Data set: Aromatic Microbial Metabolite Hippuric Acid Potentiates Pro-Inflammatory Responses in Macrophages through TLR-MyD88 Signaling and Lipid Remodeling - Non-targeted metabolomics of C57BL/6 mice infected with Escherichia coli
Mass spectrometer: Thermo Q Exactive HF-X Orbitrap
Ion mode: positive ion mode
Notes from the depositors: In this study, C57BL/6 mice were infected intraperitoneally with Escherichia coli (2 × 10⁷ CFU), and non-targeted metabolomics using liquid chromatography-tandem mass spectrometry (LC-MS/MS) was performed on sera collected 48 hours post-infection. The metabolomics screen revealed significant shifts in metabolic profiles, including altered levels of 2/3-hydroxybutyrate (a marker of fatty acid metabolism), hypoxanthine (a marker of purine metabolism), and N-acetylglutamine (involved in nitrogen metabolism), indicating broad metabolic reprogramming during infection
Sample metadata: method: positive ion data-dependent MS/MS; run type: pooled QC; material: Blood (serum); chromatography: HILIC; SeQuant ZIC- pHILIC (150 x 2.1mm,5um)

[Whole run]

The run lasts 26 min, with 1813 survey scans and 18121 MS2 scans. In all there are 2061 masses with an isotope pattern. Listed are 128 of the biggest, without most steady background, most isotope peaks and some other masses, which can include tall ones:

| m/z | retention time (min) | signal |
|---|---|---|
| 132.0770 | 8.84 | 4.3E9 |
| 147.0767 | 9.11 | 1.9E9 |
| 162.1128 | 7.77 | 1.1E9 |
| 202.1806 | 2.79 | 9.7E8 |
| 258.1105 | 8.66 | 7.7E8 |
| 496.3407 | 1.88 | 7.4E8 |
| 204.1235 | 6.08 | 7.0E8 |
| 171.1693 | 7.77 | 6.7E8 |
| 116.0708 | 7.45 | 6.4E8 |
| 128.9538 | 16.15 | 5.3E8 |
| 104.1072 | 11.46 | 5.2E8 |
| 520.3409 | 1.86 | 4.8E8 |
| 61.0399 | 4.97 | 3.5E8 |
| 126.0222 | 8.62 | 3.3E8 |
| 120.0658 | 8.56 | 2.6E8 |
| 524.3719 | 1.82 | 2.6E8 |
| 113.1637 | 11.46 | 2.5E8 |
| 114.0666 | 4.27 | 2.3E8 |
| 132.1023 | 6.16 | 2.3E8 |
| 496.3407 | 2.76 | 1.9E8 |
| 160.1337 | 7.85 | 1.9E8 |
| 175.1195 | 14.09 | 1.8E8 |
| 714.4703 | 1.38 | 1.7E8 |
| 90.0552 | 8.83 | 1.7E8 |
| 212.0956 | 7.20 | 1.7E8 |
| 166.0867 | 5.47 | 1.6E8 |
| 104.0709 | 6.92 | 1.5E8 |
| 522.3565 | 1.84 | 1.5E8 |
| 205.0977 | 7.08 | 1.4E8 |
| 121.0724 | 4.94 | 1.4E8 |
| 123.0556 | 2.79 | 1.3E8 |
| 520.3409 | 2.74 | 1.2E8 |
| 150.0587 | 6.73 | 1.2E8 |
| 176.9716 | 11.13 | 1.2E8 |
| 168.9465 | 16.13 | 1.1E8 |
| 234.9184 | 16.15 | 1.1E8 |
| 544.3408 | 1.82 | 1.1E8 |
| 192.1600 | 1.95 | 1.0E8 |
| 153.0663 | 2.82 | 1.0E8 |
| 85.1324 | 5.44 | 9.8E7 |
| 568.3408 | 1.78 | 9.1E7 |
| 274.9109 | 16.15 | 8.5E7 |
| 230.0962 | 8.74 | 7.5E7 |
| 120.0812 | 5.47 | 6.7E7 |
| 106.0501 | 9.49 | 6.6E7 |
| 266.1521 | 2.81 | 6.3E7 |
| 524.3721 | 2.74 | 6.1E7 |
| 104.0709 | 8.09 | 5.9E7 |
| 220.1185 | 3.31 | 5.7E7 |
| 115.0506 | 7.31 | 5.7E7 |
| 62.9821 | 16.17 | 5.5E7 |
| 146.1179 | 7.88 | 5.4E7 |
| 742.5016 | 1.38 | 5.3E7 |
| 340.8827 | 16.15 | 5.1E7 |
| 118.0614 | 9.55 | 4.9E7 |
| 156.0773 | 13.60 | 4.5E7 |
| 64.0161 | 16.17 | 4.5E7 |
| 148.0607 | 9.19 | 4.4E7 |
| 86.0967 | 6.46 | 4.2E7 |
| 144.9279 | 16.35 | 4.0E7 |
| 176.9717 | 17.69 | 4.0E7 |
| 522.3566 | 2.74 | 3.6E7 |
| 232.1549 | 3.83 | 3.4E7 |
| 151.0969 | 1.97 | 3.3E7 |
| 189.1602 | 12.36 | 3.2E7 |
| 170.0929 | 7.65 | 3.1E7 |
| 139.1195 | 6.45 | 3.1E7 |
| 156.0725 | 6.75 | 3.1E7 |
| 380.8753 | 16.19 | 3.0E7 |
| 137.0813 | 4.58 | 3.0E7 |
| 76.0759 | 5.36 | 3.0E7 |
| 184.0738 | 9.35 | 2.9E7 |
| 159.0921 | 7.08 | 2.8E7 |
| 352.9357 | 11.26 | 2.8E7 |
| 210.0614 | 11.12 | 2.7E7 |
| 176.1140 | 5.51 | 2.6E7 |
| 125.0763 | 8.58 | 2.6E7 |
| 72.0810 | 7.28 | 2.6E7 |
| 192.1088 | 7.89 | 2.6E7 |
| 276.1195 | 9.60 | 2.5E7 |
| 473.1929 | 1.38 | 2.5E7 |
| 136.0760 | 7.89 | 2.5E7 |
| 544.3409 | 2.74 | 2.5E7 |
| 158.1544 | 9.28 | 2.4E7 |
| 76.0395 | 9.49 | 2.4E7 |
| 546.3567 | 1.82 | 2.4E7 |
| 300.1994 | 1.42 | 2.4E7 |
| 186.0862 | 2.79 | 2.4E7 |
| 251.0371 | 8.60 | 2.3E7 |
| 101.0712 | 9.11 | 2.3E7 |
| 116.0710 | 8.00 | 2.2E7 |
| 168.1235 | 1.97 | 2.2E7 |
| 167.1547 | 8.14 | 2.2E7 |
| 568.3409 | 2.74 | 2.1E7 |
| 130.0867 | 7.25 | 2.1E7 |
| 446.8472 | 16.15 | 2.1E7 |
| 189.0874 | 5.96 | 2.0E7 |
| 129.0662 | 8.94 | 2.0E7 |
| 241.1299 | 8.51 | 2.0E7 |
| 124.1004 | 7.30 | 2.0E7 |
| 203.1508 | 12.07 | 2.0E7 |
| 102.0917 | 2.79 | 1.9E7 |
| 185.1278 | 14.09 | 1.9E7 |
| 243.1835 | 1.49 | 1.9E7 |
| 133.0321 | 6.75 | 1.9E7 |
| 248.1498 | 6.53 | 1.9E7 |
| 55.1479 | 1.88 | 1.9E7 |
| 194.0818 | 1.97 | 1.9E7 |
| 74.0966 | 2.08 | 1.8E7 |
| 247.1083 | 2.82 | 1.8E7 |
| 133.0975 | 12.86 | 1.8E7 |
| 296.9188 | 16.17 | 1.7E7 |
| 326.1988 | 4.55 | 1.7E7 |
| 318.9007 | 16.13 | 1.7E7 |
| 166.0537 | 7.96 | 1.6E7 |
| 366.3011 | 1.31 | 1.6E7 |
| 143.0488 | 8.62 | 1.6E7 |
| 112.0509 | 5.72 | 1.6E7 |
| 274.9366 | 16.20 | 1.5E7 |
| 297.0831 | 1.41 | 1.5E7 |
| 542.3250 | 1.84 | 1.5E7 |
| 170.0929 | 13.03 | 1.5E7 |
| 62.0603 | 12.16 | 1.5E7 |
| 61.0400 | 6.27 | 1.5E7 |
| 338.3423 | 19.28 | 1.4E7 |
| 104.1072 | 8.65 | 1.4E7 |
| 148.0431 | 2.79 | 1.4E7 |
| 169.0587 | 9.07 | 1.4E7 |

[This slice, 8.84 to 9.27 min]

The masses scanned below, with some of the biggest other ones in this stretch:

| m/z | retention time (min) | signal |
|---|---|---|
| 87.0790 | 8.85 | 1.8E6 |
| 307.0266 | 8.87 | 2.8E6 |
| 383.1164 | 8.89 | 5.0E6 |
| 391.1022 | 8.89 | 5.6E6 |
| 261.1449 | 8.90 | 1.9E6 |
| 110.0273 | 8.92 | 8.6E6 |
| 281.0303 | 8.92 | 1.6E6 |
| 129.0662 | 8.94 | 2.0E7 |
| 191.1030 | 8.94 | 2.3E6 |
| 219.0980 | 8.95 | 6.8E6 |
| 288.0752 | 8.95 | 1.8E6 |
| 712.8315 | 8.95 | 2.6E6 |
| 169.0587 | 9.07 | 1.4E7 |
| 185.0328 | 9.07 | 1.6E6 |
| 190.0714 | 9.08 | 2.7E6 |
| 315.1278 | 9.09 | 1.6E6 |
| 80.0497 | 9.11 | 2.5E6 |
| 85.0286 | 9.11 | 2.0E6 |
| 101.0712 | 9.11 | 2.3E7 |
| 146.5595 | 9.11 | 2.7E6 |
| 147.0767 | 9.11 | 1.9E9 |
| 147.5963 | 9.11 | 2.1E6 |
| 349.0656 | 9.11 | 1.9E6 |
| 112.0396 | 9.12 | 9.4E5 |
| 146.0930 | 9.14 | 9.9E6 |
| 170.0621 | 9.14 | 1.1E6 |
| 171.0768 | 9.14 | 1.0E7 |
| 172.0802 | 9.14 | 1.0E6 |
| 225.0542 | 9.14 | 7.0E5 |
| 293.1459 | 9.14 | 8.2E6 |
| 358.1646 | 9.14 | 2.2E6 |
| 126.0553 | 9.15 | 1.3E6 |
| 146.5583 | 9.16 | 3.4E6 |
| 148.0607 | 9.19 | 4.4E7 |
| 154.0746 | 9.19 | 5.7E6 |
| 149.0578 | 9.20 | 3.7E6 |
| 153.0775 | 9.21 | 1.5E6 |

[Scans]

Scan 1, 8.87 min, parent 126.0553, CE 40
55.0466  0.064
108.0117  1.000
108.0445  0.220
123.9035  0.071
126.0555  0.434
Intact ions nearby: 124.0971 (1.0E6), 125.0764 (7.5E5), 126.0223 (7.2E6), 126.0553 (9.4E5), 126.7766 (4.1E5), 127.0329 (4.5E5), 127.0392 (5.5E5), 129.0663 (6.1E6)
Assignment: Best ion formula, uncertain: C6H8NO2+. May be an in-source fragment. The spectrum may be mixed.

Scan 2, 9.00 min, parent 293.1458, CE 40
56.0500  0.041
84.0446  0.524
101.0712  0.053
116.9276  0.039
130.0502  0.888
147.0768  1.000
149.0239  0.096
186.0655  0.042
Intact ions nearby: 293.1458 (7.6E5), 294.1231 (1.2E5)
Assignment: The ion is C10H21N4O6+. Confidence 1.00.
Annotated peaks:
- 56.0500 C3H6N+
- 84.0446 C4H6NO+
- 101.0712 C4H9N2O+ (C6H12N2O5 lost)
- 130.0502 C5H8NO3+ (C5H13N3O3 lost)
- 147.0768 C5H11N2O3+ (C5H10N2O3 lost)
- 149.0239 C8H5O3+

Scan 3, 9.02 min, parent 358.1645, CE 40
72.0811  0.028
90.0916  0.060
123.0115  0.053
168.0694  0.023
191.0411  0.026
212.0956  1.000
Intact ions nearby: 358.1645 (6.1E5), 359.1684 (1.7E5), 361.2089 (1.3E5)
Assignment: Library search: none. Formula: undetermined. By mass alone: 90.0916 C4H12NO+.

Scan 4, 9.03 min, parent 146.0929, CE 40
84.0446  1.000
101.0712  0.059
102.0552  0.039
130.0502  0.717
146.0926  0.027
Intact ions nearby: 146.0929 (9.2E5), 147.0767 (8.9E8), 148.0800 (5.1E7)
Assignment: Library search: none. Formula: undetermined. By mass alone: 101.0712 C4H9N2O+, 84.0446 C4H6NO+. Often a marker: 84.0446 (glutamate or glutamine fragment); isomers are possible.

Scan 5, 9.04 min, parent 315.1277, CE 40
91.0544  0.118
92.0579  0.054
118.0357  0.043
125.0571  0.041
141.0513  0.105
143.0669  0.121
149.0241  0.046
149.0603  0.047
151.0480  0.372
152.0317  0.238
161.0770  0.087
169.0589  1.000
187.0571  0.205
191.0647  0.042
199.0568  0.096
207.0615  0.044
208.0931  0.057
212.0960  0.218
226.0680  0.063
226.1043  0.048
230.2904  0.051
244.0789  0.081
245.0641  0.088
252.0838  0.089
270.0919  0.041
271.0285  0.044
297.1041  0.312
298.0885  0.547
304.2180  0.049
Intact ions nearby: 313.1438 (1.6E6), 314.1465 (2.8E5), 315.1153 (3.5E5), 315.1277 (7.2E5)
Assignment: Tentatively Glutamine, NC(=O)CCC(N)C(=O)O (C5H10N2O3, [2M+Na]+). This ion alone may not settle the call. Confidence 0.55.
Annotated peaks:
- 91.0544 C7H7+
- 125.0571 C5H10NaO2+ (C5H10N4O4 lost)
- 141.0513 C2H9N2O5+ (C8H11N2NaO lost)
- 149.0241 C8H5O3+
- 151.0480 C5H8N2NaO2+ (C5H12N2O4 lost)
- 152.0317 C5H7NNaO3+ (C5H13N3O3 lost)
- 169.0589 C5H10N2NaO3+ (C5H10N2O3 lost)
- 191.0647 C4H12N2NaO5+ (C6H8N2O lost)
- 207.0615 C6H11N2O6+ (C4H9N2Na lost)
- 208.0931 C6H14N3O5+ (C4H6NNaO lost)
- 226.1043 C6H16N3O6+ (C4H4NNa lost)
- 244.0789 C8H15NNaO6+ (C2H5N3 lost)

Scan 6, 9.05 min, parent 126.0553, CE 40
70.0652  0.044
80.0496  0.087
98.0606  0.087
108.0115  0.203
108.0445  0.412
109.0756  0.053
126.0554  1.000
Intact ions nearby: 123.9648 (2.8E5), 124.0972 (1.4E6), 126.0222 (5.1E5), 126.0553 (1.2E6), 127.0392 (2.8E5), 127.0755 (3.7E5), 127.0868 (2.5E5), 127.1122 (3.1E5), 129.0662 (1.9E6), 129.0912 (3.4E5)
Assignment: C6H8NO2+; most likely C6H7NO2 as [M+H]+. No structure assigned. Confidence 0.93.
Annotated peaks:
- 70.0652 C4H8N+ (C2O2 lost)
- 80.0496 C5H6N+ (CH2O2 lost)
- 98.0606 C5H8NO+ (CO lost)
- 108.0445 C6H6NO+ (H2O lost)
- 126.0554 precursor
Structure candidates for C6H7NO2 [M+H]+, most likely first:
- 0.08 4-Aminocatechol, Nc1ccc(O)c(O)c1
- 0.04 4-iminocyclohexa-1,5-diene-1,3-diol, N=C1C=CC(O)=CC1O
- 0.88 not listed

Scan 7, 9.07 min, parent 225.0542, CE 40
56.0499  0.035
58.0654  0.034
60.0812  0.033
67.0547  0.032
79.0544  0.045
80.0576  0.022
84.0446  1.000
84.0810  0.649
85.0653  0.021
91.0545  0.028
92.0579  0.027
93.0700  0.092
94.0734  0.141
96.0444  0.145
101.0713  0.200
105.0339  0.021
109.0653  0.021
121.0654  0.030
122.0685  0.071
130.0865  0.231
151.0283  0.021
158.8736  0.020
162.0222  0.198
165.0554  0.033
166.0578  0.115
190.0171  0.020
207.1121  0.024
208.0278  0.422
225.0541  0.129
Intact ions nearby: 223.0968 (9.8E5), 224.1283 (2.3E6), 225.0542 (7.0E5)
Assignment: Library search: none. Ranked ion formulas (unconfirmed): C6H13N2O5S+, score 0.59; C9H10ClN4O+, score 0.39. Assuming C6H13N2O5S+: assigned product ions: 208.0278 C6H10NO5S+, 162.0222 C5H8NO3S+, 130.0865 C6H12NO2+, 101.0713 C4H9N2O+, 96.0444 C5H6NO+, 84.0810 C5H10N+, 84.0446 C4H6NO+, 79.0544 C6H7+. Mass differences fit NH3 to 208.0278.

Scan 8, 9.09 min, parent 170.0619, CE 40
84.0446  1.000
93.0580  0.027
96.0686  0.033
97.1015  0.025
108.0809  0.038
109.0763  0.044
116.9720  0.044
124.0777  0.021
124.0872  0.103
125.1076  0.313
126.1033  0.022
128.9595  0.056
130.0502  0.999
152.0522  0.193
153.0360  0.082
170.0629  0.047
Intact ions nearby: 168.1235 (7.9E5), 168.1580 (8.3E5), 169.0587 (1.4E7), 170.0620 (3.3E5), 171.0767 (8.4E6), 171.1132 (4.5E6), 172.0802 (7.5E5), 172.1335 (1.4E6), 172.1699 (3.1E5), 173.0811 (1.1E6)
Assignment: [M+Na]+ of C5H10N2O3, probably Glutamine, NC(=O)CCC(N)C(=O)O. Confidence 0.85. Likely class: Carboxylic acids and derivatives. What was isolated is the M+1 isotope of that ion.

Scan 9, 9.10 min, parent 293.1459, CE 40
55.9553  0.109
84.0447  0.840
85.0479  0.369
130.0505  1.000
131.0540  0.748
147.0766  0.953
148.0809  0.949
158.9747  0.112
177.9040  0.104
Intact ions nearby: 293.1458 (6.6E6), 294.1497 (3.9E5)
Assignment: Comes out with scan 5, and the two masses fit one molecule, C5H10N2O3, as [2M+Na]+ there and [2M+H]+ here. The ion is then C10H21N4O6+.
Annotated peaks:
- 84.0447 C4H6NO+
- 130.0505 C5H8NO3+ (C5H13N3O3 lost)
- 147.0766 C5H11N2O3+ (C5H10N2O3 lost)

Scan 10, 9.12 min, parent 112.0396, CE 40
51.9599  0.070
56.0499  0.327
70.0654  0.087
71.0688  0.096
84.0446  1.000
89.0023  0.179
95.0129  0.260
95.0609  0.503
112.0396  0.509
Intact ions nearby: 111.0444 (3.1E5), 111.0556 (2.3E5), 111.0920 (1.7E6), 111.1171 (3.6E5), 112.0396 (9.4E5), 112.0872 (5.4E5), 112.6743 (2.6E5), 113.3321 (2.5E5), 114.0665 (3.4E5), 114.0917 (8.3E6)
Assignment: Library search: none. Formula: undetermined. Mass differences fit NH3 to 95.0129, CO to 84.0446. By mass alone: 95.0129 C5H3O2+, 84.0446 C4H6NO+, 56.0499 C3H6N+. Often a marker: 84.0446 (glutamate or glutamine fragment); isomers are possible.

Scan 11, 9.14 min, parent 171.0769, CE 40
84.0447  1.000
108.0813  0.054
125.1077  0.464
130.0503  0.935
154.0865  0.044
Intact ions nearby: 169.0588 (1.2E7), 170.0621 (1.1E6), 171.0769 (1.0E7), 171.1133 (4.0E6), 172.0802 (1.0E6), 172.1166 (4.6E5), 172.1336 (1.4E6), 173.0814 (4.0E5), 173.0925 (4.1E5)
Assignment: The ion is C7H11N2O3+. Confidence 1.00.
Annotated peaks:
- 84.0447 C4H6NO+ (C3H5NO2 lost)
- 130.0503 C5H8NO3+ (C2H3N lost)

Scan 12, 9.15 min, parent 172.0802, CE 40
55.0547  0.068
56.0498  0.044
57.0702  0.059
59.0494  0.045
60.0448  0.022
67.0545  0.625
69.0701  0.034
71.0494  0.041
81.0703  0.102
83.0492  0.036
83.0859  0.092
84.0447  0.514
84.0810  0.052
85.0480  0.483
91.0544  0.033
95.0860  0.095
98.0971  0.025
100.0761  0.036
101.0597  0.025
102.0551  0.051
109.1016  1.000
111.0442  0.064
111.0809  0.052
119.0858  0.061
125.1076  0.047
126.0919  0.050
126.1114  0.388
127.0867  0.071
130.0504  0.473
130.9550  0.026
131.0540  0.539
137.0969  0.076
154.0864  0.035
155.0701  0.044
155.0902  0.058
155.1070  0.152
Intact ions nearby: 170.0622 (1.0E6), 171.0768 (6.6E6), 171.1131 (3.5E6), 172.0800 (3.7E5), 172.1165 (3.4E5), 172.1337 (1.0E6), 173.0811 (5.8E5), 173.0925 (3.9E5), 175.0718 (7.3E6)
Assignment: The ion is C7H11N2O3+. What was isolated is the M+1 isotope of that ion. The spectrum may be mixed.

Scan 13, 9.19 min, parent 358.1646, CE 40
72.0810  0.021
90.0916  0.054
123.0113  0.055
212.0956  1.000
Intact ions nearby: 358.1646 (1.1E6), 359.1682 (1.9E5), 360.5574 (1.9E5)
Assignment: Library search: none. Formula: undetermined. By mass alone: 90.0916 C4H12NO+.

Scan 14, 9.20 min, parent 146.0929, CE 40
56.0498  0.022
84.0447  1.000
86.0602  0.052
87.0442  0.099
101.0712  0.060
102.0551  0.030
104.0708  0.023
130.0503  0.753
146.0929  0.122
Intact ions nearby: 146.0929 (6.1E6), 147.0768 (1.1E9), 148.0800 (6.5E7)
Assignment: C5H12N3O2+; most likely C5H11N3O2 as [M+H]+. No structure assigned. Confidence 0.99. Likely class: Carboxylic acids and derivatives.
Annotated peaks:
- 84.0447 C4H6NO+ (CH6N2O lost)
- 86.0602 C4H8NO+ (CH4N2O lost)
- 87.0442 C4H7O2+ (CH5N3 lost)
- 101.0712 C4H9N2O+ (CH3NO lost)
- 146.0929 precursor
Structure candidates for C5H11N3O2 [M+H]+, most likely first:
- 0.38 4-guanidinobutanoic acid, NC(N)=NCCCC(=O)O
- 0.62 not listed

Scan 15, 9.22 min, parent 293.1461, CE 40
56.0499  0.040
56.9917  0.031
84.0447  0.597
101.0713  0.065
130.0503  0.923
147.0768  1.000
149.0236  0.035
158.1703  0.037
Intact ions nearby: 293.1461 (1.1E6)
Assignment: Comes out with scan 5, and together they fit one molecule, C5H10N2O3, as [2M+Na]+ there and [2M+H]+ here. The ion is then C10H21N4O6+.
Annotated peaks:
- 84.0447 C4H6NO+
- 101.0713 C4H9N2O+ (C6H12N2O5 lost)
- 130.0503 C5H8NO3+ (C5H13N3O3 lost)
- 147.0768 C5H11N2O3+ (C5H10N2O3 lost)

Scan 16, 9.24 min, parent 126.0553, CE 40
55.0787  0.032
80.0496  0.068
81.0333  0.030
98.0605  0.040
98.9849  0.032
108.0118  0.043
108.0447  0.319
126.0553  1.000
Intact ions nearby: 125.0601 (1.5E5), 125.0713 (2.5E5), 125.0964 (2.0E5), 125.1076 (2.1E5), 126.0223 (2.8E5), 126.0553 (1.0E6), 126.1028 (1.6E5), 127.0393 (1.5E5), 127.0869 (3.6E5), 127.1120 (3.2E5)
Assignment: C6H8NO2+; most likely C6H7NO2 as [M+H]+. No structure assigned. Confidence 0.92.
Annotated peaks:
- 80.0496 C5H6N+ (CH2O2 lost)
- 81.0333 C5H5O+ (CH3NO lost)
- 98.0605 C5H8NO+ (CO lost)
- 108.0447 C6H6NO+ (H2O lost)
- 126.0553 precursor
Structure candidates for C6H7NO2 [M+H]+, most likely first:
- 0.15 4-Aminocatechol, Nc1ccc(O)c(O)c1
- 0.03 3-aminobenzene-1,2-diol, Nc1cccc(O)c1O
- 0.82 not listed

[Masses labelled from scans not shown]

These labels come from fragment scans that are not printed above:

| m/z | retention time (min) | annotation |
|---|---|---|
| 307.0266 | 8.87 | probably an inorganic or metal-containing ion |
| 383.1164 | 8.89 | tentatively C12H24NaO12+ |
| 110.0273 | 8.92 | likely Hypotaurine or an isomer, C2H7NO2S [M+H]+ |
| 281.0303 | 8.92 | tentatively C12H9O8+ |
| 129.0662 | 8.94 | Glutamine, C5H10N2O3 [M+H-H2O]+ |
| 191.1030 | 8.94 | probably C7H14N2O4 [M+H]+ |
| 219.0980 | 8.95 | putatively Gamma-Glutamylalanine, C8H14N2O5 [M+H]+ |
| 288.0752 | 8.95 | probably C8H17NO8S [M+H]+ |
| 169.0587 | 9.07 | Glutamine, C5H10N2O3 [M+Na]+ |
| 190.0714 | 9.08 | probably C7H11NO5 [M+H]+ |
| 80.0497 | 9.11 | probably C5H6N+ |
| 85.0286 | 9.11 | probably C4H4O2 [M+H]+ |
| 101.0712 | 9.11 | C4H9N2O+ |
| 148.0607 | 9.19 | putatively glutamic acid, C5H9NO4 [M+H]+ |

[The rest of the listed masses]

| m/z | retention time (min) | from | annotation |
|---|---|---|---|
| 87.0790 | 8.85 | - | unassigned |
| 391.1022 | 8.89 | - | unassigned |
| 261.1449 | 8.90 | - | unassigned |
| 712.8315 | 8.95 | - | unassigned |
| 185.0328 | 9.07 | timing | probably [M+K]+ of the molecule that gives 169.0587 (Glutamine) |
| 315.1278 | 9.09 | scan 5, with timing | probably [2M+Na]+ of the molecule that gives 169.0587 (Glutamine) |
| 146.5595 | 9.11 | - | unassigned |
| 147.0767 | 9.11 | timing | probably [M+H]+ of the molecule that gives 169.0587 (Glutamine) |
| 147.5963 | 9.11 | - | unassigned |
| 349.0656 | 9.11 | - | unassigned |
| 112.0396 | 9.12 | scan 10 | unassigned |
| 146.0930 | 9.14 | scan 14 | probably C5H11N3O2 [M+H]+ |
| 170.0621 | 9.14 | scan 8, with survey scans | probably an isotope peak of 169.0587 |
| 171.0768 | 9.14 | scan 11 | C7H11N2O3+ |
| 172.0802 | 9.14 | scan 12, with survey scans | probably an isotope peak of 171.0768 |
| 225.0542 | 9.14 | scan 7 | unassigned |
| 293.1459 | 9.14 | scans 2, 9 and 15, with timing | probably [2M+H]+ of the molecule that gives 169.0587 (Glutamine) |
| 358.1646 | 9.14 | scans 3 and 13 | unassigned |
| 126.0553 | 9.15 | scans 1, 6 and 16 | probably C6H7NO2 [M+H]+ |
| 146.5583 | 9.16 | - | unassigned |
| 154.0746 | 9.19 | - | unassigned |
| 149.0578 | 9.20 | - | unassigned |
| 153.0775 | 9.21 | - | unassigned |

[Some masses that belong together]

- At 9.07 min, 5 masses probably come from one molecule, Glutamine (C5H10N2O3): 169.0587 [M+Na]+, 147.0767 [M+H]+, 185.0328 [M+K]+, 293.1459 [2M+H]+ and 315.1278 [2M+Na]+.